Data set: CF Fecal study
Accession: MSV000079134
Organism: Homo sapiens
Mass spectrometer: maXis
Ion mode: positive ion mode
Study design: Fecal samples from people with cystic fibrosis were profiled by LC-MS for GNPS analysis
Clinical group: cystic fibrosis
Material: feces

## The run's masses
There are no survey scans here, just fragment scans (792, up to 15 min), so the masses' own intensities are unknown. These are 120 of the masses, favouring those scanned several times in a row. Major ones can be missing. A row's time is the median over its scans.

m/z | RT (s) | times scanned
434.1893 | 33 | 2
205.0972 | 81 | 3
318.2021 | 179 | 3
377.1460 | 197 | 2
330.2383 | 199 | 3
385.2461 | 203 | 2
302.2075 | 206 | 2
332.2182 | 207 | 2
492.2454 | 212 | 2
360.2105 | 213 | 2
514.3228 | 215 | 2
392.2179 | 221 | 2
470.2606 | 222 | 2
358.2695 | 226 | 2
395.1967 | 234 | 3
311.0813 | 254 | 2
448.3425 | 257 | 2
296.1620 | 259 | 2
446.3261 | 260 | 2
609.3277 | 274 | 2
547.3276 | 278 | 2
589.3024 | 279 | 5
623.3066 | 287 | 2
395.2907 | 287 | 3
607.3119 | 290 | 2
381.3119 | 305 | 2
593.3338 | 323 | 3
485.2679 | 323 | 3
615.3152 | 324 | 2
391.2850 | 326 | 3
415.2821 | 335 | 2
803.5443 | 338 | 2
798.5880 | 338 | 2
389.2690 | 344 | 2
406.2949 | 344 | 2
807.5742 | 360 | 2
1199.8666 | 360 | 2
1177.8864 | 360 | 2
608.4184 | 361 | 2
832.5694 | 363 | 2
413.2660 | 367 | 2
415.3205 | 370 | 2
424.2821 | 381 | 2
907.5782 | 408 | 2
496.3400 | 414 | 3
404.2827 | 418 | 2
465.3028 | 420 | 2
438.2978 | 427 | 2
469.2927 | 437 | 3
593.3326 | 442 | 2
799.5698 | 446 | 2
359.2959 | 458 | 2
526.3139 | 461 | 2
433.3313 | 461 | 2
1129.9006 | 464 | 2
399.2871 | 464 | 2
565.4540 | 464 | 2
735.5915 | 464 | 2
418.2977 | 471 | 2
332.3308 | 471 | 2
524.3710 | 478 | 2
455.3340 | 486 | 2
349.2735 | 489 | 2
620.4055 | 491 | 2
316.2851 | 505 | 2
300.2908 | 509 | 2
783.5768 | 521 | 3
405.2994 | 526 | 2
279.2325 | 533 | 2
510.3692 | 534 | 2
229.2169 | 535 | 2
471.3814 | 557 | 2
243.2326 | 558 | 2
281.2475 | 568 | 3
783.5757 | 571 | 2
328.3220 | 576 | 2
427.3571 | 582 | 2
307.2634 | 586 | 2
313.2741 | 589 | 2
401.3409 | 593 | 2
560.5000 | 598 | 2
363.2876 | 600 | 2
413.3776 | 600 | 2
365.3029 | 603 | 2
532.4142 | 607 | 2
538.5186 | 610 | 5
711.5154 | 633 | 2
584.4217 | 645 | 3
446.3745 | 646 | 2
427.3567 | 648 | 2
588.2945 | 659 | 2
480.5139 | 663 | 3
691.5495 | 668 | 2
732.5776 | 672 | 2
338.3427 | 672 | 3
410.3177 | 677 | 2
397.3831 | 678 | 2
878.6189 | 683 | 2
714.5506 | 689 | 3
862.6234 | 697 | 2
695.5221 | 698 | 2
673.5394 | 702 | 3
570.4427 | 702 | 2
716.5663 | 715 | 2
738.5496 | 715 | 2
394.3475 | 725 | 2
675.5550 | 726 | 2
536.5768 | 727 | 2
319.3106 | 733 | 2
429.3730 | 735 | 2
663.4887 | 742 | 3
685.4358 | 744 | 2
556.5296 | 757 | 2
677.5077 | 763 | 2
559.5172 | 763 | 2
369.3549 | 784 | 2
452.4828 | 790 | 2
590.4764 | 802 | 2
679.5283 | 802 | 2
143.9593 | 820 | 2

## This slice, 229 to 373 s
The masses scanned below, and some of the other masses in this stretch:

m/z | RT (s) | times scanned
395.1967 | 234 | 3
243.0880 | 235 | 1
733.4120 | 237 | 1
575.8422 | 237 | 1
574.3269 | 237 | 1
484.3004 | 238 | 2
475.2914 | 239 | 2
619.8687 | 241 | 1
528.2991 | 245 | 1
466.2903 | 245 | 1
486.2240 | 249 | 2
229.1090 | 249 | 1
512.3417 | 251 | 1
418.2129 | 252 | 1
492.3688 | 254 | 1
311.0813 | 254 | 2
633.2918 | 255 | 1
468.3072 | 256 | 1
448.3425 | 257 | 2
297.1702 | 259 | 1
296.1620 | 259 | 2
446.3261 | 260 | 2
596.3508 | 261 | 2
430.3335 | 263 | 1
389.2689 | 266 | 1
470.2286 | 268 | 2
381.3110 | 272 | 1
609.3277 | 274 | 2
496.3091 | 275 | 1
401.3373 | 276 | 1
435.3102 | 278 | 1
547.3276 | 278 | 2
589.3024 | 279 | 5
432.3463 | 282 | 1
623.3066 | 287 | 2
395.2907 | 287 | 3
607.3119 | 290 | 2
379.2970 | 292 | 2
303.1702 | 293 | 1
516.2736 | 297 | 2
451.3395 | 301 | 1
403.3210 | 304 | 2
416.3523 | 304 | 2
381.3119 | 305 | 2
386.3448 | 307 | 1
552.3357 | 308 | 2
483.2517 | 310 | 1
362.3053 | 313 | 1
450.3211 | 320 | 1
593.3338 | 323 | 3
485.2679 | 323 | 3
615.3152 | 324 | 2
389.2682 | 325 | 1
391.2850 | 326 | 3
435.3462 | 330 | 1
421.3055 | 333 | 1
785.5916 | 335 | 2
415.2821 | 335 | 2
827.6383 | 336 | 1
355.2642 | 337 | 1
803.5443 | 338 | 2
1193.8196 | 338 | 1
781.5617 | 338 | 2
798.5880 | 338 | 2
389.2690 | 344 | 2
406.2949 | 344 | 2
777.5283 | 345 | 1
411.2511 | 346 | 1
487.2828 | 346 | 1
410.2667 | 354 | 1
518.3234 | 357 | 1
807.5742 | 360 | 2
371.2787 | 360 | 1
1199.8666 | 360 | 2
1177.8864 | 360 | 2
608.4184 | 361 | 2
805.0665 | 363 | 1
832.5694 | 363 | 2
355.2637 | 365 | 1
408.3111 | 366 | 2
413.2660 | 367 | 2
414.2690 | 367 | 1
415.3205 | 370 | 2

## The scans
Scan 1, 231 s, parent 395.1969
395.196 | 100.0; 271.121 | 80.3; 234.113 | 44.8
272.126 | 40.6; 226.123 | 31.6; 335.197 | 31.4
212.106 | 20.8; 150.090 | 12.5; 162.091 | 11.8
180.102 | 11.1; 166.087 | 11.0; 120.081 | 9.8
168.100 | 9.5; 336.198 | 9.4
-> C23H27N2O4+; most likely C23H26N2O4 as [M+H]+. No structure assigned.
Peaks:
  395.196 C23H27N2O4+ precursor
  271.121 C16H17NO3+•
  234.113 C13H16NO3+
  226.123 C15H16NO+
  212.106 C14H14NO+
  180.102 C10H14NO2+
  166.087 C9H12NO2+
  162.091 C10H12NO+
  150.090 C9H12NO+
  120.081 C8H10N+

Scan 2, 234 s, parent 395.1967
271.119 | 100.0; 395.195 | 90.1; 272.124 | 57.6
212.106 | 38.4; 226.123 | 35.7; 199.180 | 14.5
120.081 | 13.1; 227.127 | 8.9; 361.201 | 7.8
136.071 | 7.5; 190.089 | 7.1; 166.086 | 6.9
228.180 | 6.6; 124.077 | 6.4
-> C23H27N2O4+; most likely C23H26N2O4 as [M+H]+. No structure assigned. A better scan would help confirm this.
Peaks:
  395.195 C23H27N2O4+ precursor
  271.119 C16H17NO3+•
  226.123 C15H16NO+
  212.106 C14H14NO+
  166.086 C9H12NO2+
  120.081 C8H10N+

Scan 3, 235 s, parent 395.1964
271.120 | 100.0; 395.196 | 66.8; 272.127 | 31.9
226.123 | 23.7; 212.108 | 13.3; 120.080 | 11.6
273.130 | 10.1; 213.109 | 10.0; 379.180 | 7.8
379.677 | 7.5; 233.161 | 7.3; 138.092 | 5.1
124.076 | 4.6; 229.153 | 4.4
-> C23H27N2O4+; most likely C23H26N2O4 as [M+H]+. No structure assigned. A better scan would help confirm this.
Peaks:
  395.196 C23H27N2O4+ precursor
  272.127 C16H18NO3+
  271.120 C16H17NO3+•
  226.123 C15H16NO+
  124.076 C7H10NO+

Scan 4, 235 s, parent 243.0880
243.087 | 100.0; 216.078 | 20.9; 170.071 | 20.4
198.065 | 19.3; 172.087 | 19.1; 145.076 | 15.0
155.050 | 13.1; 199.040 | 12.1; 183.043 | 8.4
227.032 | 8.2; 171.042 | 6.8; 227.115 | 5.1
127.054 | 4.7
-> [M+H]+ of C12H10N4O2; best candidate, uncertain: lumichrome, Cc1cc2nc3[nH]c(=O)[nH]c(=O)c3nc2cc1C.

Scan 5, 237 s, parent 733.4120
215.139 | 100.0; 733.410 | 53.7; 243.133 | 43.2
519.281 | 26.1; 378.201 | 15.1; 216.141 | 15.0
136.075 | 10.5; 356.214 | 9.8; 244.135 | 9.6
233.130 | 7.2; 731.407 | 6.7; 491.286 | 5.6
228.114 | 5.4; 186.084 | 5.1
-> C36H57N6O10+; most likely C36H56N6O10 as [M+H]+. No structure assigned.
Peaks:
  519.281 C26H39N4O7+
  356.214 C12H30N5O7+
  243.133 C11H19N2O4+
  228.114 C13H14N3O+
  215.139 C10H19N2O3+

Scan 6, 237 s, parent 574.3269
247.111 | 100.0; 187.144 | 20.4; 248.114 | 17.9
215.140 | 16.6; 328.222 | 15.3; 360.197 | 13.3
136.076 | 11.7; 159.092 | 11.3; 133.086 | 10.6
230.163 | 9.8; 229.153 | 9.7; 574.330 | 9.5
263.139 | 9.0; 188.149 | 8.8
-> Best ion formula, uncertain: C26H48N5O7S+.
Peaks:
  574.330 C26H48N5O7S+ precursor
  263.139 C14H19N2O3+
  187.144 C9H19N2O2+
  159.092 C10H11N2+
  136.076 C8H10NO+

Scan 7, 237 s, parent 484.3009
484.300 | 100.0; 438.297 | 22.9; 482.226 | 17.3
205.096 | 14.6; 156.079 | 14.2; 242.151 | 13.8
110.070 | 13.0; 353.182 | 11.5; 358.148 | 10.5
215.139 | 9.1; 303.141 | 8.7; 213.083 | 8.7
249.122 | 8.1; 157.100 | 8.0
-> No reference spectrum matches. No formula scored well.

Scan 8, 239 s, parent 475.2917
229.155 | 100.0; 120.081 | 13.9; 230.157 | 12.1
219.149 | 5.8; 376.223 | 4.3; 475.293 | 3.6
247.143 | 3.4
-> C25H39N4O5+; most likely C25H38N4O5 as [M+H]+. No structure assigned.
Peaks:
  475.293 C25H39N4O5+ precursor
  376.223 C20H30N3O4+
  229.155 C11H21N2O3+
  219.149 C13H19N2O+
  120.081 C8H10N+
Possible structures for C25H38N4O5 [M+H]+ (probability):
  0.12 CCC(C)C(NC(=O)C1CCCN1C(=O)C(Cc1ccccc1)NC(=O)C(N)C(C)C)C(=O)O (in silico)
  0.05 CC(C)CC(NC(=O)C1CCCN1C(=O)C(Cc1ccccc1)NC(=O)C(N)C(C)C)C(=O)O (in silico)
  0.83 other

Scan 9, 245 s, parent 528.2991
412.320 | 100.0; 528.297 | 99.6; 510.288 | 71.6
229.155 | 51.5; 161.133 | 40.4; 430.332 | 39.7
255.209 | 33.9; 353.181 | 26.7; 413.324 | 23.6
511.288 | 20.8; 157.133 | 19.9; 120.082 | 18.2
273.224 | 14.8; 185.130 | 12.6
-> Best ion formula, uncertain: C27H46NO7S+.

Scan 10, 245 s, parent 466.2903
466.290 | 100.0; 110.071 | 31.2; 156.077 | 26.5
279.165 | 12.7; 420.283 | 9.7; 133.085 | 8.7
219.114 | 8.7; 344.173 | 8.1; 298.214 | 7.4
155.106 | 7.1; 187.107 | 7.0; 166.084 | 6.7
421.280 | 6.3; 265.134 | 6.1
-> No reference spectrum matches. No formula scored well. Mass differences fit CH2O2 to 420.283. By mass alone: 156.077 C6H10N3O2+, 110.071 C5H8N3+.

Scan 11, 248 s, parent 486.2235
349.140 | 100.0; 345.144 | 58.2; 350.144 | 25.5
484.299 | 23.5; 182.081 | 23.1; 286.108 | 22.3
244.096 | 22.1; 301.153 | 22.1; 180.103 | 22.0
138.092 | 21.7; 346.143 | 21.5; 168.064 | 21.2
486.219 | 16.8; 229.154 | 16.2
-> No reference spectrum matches. No formula scored well. By mass alone: 138.092 C8H12NO+.

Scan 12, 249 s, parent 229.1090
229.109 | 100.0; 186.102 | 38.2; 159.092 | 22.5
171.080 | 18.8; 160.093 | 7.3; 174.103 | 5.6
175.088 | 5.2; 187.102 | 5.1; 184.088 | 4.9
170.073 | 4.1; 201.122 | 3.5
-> C12H13N4O+; most likely C12H12N4O as [M+H]+. No structure assigned.
Peaks:
  229.109 C12H13N4O+ precursor
  186.102 C11H12N3+
  174.103 C10H12N3+
  159.092 C10H11N2+

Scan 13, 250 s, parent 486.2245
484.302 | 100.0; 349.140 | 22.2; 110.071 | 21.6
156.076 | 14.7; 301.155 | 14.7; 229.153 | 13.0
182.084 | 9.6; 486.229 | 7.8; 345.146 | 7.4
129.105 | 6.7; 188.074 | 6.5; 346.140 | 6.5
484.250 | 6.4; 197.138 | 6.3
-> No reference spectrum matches. No formula scored well. By mass alone: 156.076 C6H10N3O2+, 110.071 C5H8N3+.

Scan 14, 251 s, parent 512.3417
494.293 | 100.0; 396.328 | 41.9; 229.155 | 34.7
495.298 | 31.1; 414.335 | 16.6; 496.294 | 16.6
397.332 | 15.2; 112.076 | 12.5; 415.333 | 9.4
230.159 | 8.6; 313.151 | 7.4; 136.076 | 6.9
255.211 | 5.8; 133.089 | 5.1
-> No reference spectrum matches. No formula scored well. By mass alone: 136.076 C8H10NO+, 112.076 C6H10NO+.

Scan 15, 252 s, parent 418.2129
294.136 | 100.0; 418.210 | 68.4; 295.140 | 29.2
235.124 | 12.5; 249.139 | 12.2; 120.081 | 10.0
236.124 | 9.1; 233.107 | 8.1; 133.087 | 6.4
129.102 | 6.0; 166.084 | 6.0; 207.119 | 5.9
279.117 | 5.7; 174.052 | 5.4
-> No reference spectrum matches. No formula scored well. By mass alone: 129.102 C6H13N2O+, 120.081 C8H10N+.

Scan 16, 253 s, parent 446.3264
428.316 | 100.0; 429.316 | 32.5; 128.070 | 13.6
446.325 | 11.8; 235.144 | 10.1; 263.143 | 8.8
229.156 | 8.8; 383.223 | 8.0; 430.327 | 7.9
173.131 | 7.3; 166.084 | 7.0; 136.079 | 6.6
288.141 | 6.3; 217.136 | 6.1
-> Composition C27H44NO4+; not identified further.
Peaks:
  446.325 C27H44NO4+ precursor
  428.316 C27H42NO3+
  128.070 C6H10NO2+

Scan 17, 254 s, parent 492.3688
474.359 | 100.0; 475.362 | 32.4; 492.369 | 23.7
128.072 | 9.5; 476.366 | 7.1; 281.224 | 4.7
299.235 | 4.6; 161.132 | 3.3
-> Best ion formula, uncertain: C29H50NO5+. A better scan would help confirm this.
Peaks:
  492.369 C29H50NO5+ precursor
  474.359 C29H48NO4+
  299.235 C21H31O+

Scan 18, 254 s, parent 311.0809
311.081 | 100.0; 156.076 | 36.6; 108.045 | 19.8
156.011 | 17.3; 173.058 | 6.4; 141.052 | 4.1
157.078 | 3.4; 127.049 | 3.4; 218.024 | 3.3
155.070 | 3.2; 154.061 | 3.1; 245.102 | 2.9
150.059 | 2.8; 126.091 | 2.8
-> Likely Sulfadimethoxine, COc1cc(NS(=O)(=O)c2ccc(N)cc2)nc(OC)n1 (C12H14N4O4S, [M+H]+). Class: Benzene and substituted derivatives.
Peaks:
  311.081 C12H15N4O4S+ precursor
  218.024 C6H8N3O4S+ (piece *S(=O)(=O)Nc1cc(OC)nc(OC)n1)
  173.058 C9H7N3O+•
  156.076 C6H10N3O2+ (piece *Nc1cc(OC)nc(OC)n1)
  156.011 C6H6NO2S+ (piece *S(=O)(=O)c1ccc(N)cc1)
  155.070 C8H11O3+
  154.061 C6H8N3O2+ (piece *Nc1cc(OC)nc(OC)n1)
  126.091 C7H12NO+
  108.045 C6H6NO+
Possible structures for C12H14N4O4S [M+H]+ (probability):
  0.76 Sulfadimethoxine, COc1cc(NS(=O)(=O)c2ccc(N)cc2)nc(OC)n1
  0.09 sulphamoprine, COc1cc(OC)nc(NS(=O)(=O)c2ccc(N)cc2)n1
  0.05 Sulfadoxine, COc1ncnc(NS(=O)(=O)c2ccc(N)cc2)c1OC
  0.10 other

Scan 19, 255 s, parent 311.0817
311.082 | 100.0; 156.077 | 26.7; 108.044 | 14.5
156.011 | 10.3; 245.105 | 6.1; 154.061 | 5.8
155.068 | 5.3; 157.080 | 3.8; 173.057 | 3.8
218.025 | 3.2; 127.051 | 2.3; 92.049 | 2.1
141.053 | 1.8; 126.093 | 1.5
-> Likely Sulfadimethoxine, COc1cc(NS(=O)(=O)c2ccc(N)cc2)nc(OC)n1 (C12H14N4O4S, [M+H]+).
Peaks:
  311.082 C12H15N4O4S+ precursor
  218.025 C9H6N4OS+•
  173.057 C9H7N3O+•
  156.077 C6H10N3O2+ (piece *Nc1cc(OC)nc(OC)n1)
  156.011 C6H6NO2S+ (piece *S(=O)(=O)c1ccc(N)cc1)
  155.068 C6H9N3O2+•
  154.061 C6H8N3O2+ (piece *Nc1cc(OC)nc(OC)n1)
  127.051 C5H7N2O2+
  108.044 C6H6NO+
  92.049 C6H6N+ (piece *c1ccc(N)cc1)
Possible structures for C12H14N4O4S [M+H]+ (probability):
  0.78 Sulfadimethoxine, COc1cc(NS(=O)(=O)c2ccc(N)cc2)nc(OC)n1
  0.09 sulphamoprine, COc1cc(OC)nc(NS(=O)(=O)c2ccc(N)cc2)n1
  0.05 Sulfadoxine, COc1ncnc(NS(=O)(=O)c2ccc(N)cc2)c1OC
  0.08 other

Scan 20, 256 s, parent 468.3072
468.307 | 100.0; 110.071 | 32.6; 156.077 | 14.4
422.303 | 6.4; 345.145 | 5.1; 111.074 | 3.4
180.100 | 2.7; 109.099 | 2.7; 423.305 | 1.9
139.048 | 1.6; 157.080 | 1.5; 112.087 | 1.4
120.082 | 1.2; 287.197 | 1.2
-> C24H42N3O6+; most likely C24H41N3O6 as [M+H]+. No structure assigned.
Peaks:
  468.307 C24H42N3O6+ precursor
  422.303 C23H40N3O4+
  156.077 C6H10N3O2+
  112.087 C5H10N3+
  110.071 C5H8N3+

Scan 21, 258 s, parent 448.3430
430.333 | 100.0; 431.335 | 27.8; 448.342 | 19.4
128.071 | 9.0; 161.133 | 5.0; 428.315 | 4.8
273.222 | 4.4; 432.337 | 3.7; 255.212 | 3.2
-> Composition C27H46NO4+; not identified further.
Peaks:
  448.342 C27H46NO4+ precursor
  430.333 C27H44NO3+
  273.222 C19H29O+
  161.133 C12H17+
  128.071 C6H10NO2+

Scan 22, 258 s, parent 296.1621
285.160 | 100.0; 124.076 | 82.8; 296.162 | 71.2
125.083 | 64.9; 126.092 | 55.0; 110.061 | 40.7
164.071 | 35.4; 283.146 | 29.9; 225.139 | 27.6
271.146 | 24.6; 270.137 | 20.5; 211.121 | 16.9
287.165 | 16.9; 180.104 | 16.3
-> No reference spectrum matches. No formula scored well. By mass alone: 126.092 C7H12NO+, 124.076 C7H10NO+.

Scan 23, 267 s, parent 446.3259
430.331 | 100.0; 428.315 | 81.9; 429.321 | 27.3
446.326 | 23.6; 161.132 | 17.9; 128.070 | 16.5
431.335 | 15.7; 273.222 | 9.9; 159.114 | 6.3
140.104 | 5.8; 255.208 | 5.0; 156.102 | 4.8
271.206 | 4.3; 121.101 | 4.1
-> Composition C27H44NO4+; not identified further.

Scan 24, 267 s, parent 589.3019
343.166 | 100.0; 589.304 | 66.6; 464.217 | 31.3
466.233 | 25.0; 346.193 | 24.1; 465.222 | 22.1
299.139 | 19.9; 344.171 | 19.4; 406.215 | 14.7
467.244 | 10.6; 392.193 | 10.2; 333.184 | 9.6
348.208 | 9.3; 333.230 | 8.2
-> [M+H]+ of C33H40N4O6; best candidate, uncertain: C=CC1=C(C)C(CC2=NC(=Cc3[nH]c(CC4NC(=O)C(C)=C4CC)c(C)c3CCC(=O)O)C(CCC(=O)O)=C2C)NC1=O. Class: Tetrapyrroles and derivatives.
Peaks:
  589.304 C33H41N4O6+ precursor
  466.233 C26H32N3O5+
  464.217 C26H30N3O5+
  392.193 C20H28N2O6+•
  348.208 C22H26N3O+
  346.193 C24H26O2+•
  343.166 C19H23N2O4+
  333.184 C23H25O2+
  299.139 C17H19N2O3+
Possible structures for C33H40N4O6 [M+H]+ (probability):
  0.60 C=CC1=C(C)C(CC2=NC(=Cc3[nH]c(CC4NC(=O)C(C)=C4CC)c(C)c3CCC(=O)O)C(CCC(=O)O)=C2C)NC1=O
  0.40 other

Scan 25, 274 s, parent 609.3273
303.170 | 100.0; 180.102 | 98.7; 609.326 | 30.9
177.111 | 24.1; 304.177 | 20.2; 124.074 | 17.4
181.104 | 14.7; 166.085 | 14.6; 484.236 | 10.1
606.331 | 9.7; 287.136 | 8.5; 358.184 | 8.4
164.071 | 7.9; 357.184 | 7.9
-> C33H45N4O7+; most likely C33H44N4O7 as [M+H]+. No structure assigned.
Peaks:
  609.326 C33H45N4O7+ precursor
  484.236 C30H32N2O4+•
  357.184 C25H25O2+
  304.177 C17H24N2O3+•
  303.170 C17H23N2O3+
  180.102 C10H14NO2+
  166.085 C7H10N4O+•
  164.071 C9H10NO2+
  124.074 C5H8N4+•
Possible structures for C33H44N4O7 [M+H]+ (probability):
  0.12 CCC1=C(C)C(Cc2[nH]c(Cc3[nH]c(CC4NC(=O)C(C)=C4CCO)c(C)c3CCC(=O)O)c(CCC(=O)O)c2C)NC1=O
  0.03 CCC1C(=O)NC(Cc2[nH]c(Cc3[nH]c(C=C4NC(=O)C(C)C4CC)c(C)c3CCC(=O)O)c(CCC(=O)O)c2C)C1=CO
  0.85 other

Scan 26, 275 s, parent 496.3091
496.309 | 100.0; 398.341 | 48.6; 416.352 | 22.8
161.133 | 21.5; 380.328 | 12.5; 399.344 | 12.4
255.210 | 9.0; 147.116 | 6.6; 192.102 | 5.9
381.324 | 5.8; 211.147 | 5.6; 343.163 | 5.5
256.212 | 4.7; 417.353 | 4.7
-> Composition C27H46NO5S+; not identified further.
Peaks:
  496.309 C27H46NO5S+ precursor
  416.352 C27H46NO2+
  398.341 C27H44NO+
  255.210 C19H27+
  211.147 C16H19+
  192.102 C11H14NO2+
  161.133 C12H17+
  147.116 C11H15+
Possible structures for C27H45NO5S [M+H]+ (probability):
  0.15 CC(C)CCCC(C)C1CCC2C3CC(=NO)C4=CC(OS(=O)(=O)O)CCC4(C)C3CCC12C
  0.03 CC1CCC2(NC1)OC1CC3C4CCC5CC(OS(=O)(=O)O)CCC5(C)C4CCC3(C)C1C2C (in silico)
  0.82 other

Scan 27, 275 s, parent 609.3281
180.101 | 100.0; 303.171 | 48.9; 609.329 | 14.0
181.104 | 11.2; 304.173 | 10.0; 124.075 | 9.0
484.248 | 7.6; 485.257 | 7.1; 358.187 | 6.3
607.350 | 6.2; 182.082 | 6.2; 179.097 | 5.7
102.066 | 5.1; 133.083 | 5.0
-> C33H45N4O7+; most likely C33H44N4O7 as [M+H]+. No structure assigned. Class: Tetrapyrroles and derivatives.
Peaks:
  609.329 C33H45N4O7+ precursor
  484.248 C31H34NO4+
  358.187 C17H28NO7+
  303.171 C17H23N2O3+
  180.101 C10H14NO2+
  102.066 C3H8N3O+

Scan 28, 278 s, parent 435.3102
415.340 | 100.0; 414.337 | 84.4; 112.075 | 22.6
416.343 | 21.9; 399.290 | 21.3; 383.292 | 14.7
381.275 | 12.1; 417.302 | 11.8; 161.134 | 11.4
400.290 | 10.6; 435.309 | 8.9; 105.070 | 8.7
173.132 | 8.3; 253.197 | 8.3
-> Best ion formula, uncertain: C26H43O5+. Much of the strong signal is not assigned to this ion.

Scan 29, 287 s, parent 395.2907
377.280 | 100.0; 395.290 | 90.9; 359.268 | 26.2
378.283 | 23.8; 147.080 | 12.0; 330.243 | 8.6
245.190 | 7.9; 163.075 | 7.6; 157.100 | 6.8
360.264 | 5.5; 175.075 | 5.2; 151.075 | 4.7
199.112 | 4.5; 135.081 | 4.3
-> Best ion formula, uncertain: C22H39N2O4+. Another ion of the same compound would help confirm this.
Peaks:
  395.290 C22H39N2O4+ precursor
  377.280 C22H37N2O3+
  359.268 C22H35N2O2+
  330.243 C21H32NO2+
  245.190 C17H25O+
  199.112 C14H15O+
  175.075 C11H11O2+
  163.075 C10H11O2+
  157.100 C12H13+
  151.075 C9H11O2+
  147.080 C10H11O+
  135.081 C9H11O+

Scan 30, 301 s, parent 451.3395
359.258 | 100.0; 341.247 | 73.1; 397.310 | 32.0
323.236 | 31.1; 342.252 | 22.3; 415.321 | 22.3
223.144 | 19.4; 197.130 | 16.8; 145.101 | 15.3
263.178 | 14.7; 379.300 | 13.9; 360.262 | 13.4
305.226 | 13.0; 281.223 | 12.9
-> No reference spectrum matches. No formula scored well. By mass alone: 145.101 C11H13+.

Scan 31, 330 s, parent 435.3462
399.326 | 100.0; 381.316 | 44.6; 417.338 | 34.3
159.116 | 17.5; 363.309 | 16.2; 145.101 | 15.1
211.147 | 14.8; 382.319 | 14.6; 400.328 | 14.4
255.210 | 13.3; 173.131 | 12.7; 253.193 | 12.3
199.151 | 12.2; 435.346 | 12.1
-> Composition C27H47O4+; not identified further.
Peaks:
  435.346 C27H47O4+ precursor
  417.338 C27H45O3+
  399.326 C27H43O2+
  381.316 C27H41O+
  211.147 C16H19+
  145.101 C11H13+
Possible structures (probability):
  0.20 Anhydrocyprinol, CC(CCCC1COC1)C1CCC2C3C(O)CC4CC(O)CCC4(C)C3CC(O)C12C as [M+H]+
  0.04 5beta-Cholest-25-ene-3alpha,7alpha,12alpha,24-tetrol, C=C(C)C(O)CCC(C)C1CCC2C3C(O)CC4CC(O)CCC4(C)C3CC(O)C12C as [M+H]+
  0.04 5beta-Bufol, CC(CCCC(C)(O)CO)C1CCC2C3C(O)CC4CC(O)CCC4(C)C3CC(O)C12C as [M+H-H2O]+
  0.72 other

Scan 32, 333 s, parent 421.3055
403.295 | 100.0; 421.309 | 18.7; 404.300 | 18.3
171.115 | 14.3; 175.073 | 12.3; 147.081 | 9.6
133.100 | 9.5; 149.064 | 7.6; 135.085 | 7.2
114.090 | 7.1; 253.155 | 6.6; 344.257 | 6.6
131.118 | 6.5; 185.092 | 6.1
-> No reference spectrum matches. Tentative formulas, best first: C24H41N2O4+ 0.94. Top candidate: [M+H]+ of C24H40N2O4. Assuming C24H41N2O4+: fragments: 403.295 C24H39N2O3+, 344.257 C22H34NO2+, 253.155 C13H21N2O3+, 185.092 C8H13N2O3+, 147.081 C10H11O+, 133.100 C10H13+, 131.118 C6H15N2O+. Mass differences fit H2O to 403.295.

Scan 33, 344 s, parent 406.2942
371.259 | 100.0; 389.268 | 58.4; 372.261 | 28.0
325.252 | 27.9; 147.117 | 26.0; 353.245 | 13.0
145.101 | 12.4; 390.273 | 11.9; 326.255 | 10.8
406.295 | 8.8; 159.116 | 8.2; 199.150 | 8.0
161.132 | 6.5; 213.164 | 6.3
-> C24H40NO4+; most likely C24H36O4 as [M+NH4]+. No structure assigned. Class: Steroids and steroid derivatives.
Peaks:
  406.295 C24H40NO4+ precursor
  389.268 C24H37O4+
  371.259 C24H35O3+
  325.252 C23H33O+
  213.164 C16H21+
  161.132 C12H17+
  159.116 C12H15+
  147.117 C11H15+
  145.101 C11H13+
Possible structures for C24H36O4 [M+NH4]+ (probability):
  0.40 3,12-Diketocholanic acid, CC(CCC(=O)O)C1CCC2C3CCC4CC(=O)CCC4(C)C3CC(=O)C12C
  0.03 3,7-Diketocholanic acid, CC(CCC(=O)O)C1CCC2C3C(=O)CC4CC(=O)CCC4(C)C3CCC12C
  0.57 other

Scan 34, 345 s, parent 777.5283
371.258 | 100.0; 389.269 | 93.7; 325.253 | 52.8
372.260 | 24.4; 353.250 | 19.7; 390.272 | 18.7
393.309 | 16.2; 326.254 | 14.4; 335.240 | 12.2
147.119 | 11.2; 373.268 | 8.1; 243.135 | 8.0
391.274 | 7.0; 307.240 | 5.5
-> Elutes with scan 33, and the two masses fit one molecule, C24H36O4, as [M+NH4]+ there and [2M+H]+ here. That would make the ion C48H73O8+.
Peaks:
  389.269 C24H37O4+
  371.258 C24H35O3+
  325.253 C23H33O+

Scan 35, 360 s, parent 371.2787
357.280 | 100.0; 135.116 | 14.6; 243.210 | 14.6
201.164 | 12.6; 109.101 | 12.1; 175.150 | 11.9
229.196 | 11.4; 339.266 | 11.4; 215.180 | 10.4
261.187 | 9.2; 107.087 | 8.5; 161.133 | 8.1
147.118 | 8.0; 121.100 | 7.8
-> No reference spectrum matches. No formula scored well. By mass alone: 161.133 C12H17+, 135.116 C10H15+, 109.101 C8H13+.

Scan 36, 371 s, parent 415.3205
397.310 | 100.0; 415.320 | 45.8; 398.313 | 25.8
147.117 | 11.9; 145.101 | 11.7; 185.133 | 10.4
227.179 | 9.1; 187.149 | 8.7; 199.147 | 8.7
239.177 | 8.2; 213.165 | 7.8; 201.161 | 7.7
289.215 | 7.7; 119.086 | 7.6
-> Composition C27H43O3+; not identified further.
Peaks:
  415.320 C27H43O3+ precursor
  397.310 C27H41O2+
  289.215 C19H29O2+
  227.179 C17H23+
  199.147 C15H19+
  187.149 C14H19+
  185.133 C14H17+
  147.117 C11H15+
  145.101 C11H13+
  119.086 C9H11+

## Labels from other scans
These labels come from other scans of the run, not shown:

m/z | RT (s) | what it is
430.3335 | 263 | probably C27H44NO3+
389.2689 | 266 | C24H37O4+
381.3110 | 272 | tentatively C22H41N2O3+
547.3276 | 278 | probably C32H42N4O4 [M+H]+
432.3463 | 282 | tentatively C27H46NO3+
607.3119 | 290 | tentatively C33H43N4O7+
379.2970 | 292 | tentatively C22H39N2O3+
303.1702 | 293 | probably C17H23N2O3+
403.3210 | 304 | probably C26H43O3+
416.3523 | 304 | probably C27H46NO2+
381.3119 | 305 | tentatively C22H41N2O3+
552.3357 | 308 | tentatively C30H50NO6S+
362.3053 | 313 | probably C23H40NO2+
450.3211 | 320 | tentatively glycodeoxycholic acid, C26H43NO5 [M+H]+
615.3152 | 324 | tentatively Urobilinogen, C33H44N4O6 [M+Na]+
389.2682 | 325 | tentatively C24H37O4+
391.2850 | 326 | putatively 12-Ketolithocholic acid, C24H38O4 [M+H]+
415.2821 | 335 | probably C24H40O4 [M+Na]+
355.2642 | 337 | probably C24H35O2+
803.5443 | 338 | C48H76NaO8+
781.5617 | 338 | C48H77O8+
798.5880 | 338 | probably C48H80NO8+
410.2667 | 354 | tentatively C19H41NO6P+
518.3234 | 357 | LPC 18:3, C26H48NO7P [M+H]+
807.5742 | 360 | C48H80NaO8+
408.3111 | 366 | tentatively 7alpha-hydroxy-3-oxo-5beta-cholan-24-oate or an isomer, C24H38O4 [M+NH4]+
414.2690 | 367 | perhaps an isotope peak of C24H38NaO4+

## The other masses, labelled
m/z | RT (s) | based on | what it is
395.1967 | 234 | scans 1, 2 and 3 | probably C23H26N2O4 [M+H]+
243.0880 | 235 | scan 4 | tentatively lumichrome, C12H10N4O2 [M+H]+
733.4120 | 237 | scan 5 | probably C36H56N6O10 [M+H]+
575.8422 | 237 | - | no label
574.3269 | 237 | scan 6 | tentatively C26H48N5O7S+
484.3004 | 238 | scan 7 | no label
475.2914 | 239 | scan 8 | probably C25H38N4O5 [M+H]+
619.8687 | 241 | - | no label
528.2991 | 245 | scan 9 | tentatively C27H46NO7S+
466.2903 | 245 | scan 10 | no label
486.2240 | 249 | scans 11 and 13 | no label
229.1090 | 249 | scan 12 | probably C12H12N4O [M+H]+
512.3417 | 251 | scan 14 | no label
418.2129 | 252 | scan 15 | no label
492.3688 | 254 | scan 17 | tentatively C29H50NO5+
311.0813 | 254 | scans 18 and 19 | likely Sulfadimethoxine, C12H14N4O4S [M+H]+, often an added standard
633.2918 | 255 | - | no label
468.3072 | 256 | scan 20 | probably C24H41N3O6 [M+H]+
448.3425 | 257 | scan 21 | C27H46NO4+
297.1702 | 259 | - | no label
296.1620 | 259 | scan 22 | no label
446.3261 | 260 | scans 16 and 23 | C27H44NO4+
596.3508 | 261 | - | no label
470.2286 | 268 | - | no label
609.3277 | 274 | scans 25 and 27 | probably C33H44N4O7 [M+H]+
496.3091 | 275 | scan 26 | C27H46NO5S+
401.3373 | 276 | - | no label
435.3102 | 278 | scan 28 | tentatively C26H43O5+ (the spectrum may be mixed)
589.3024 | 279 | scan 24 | tentatively C=CC1=C(C)C(CC2=NC(=Cc3[nH]c(CC4NC(=O)C(C)=C4CC)c(C)c3CCC(=O)O)C(CCC(=O)O)=C2C)NC1=O, C33H40N4O6 [M+H]+
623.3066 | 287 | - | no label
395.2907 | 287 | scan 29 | tentatively C22H39N2O4+
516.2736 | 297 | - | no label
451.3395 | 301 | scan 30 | no label
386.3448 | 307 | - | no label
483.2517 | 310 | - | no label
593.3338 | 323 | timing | probably [M+H]+ of the molecule that gives 615.3152 (tentatively Urobilinogen)
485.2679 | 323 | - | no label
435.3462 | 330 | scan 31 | C27H47O4+
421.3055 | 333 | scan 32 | no label
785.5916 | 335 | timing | probably [2M+H]+ of the molecule that gives 415.2821 (C24H40O4)
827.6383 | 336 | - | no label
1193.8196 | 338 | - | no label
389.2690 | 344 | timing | probably [M+H]+ of the molecule that gives 406.2949 (C24H36O4)
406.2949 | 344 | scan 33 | probably C24H36O4 [M+NH4]+
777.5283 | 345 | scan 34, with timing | probably [2M+H]+ of the molecule that gives 406.2949 (C24H36O4)
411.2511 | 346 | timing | probably [M+Na]+ of the molecule that gives 406.2949 (C24H36O4)
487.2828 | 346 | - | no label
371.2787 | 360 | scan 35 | no label
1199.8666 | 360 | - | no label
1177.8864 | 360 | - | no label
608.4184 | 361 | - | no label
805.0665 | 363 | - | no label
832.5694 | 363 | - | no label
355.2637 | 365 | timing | probably [M+H-2H2O]+ of the molecule that gives 408.3111 (tentatively 7alpha-hydroxy-3-oxo-5beta-cholan-24-oate or an isomer)
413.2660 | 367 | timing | probably [M+Na]+ of the molecule that gives 408.3111 (tentatively 7alpha-hydroxy-3-oxo-5beta-cholan-24-oate or an isomer)
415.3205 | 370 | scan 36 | C27H43O3+

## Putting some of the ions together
- At 324 s, 2 masses probably come from one molecule, tentatively Urobilinogen (C33H44N4O6): 615.3152 [M+Na]+ and 593.3338 [M+H]+.
- At 335 s, 2 masses probably come from one molecule, C24H40O4: 415.2821 [M+Na]+ and 785.5916 [2M+H]+.
- At 344 s, 4 masses probably come from one molecule, C24H36O4: 406.2949 [M+NH4]+, 389.2690 [M+H]+, 411.2511 [M+Na]+ and 777.5283 [2M+H]+.
- At 366 s, 3 masses probably come from one molecule, tentatively 7alpha-hydroxy-3-oxo-5beta-cholan-24-oate or an isomer (C24H38O4): 408.3111 [M+NH4]+, 413.2660 [M+Na]+ and 355.2637 [M+H-2H2O]+.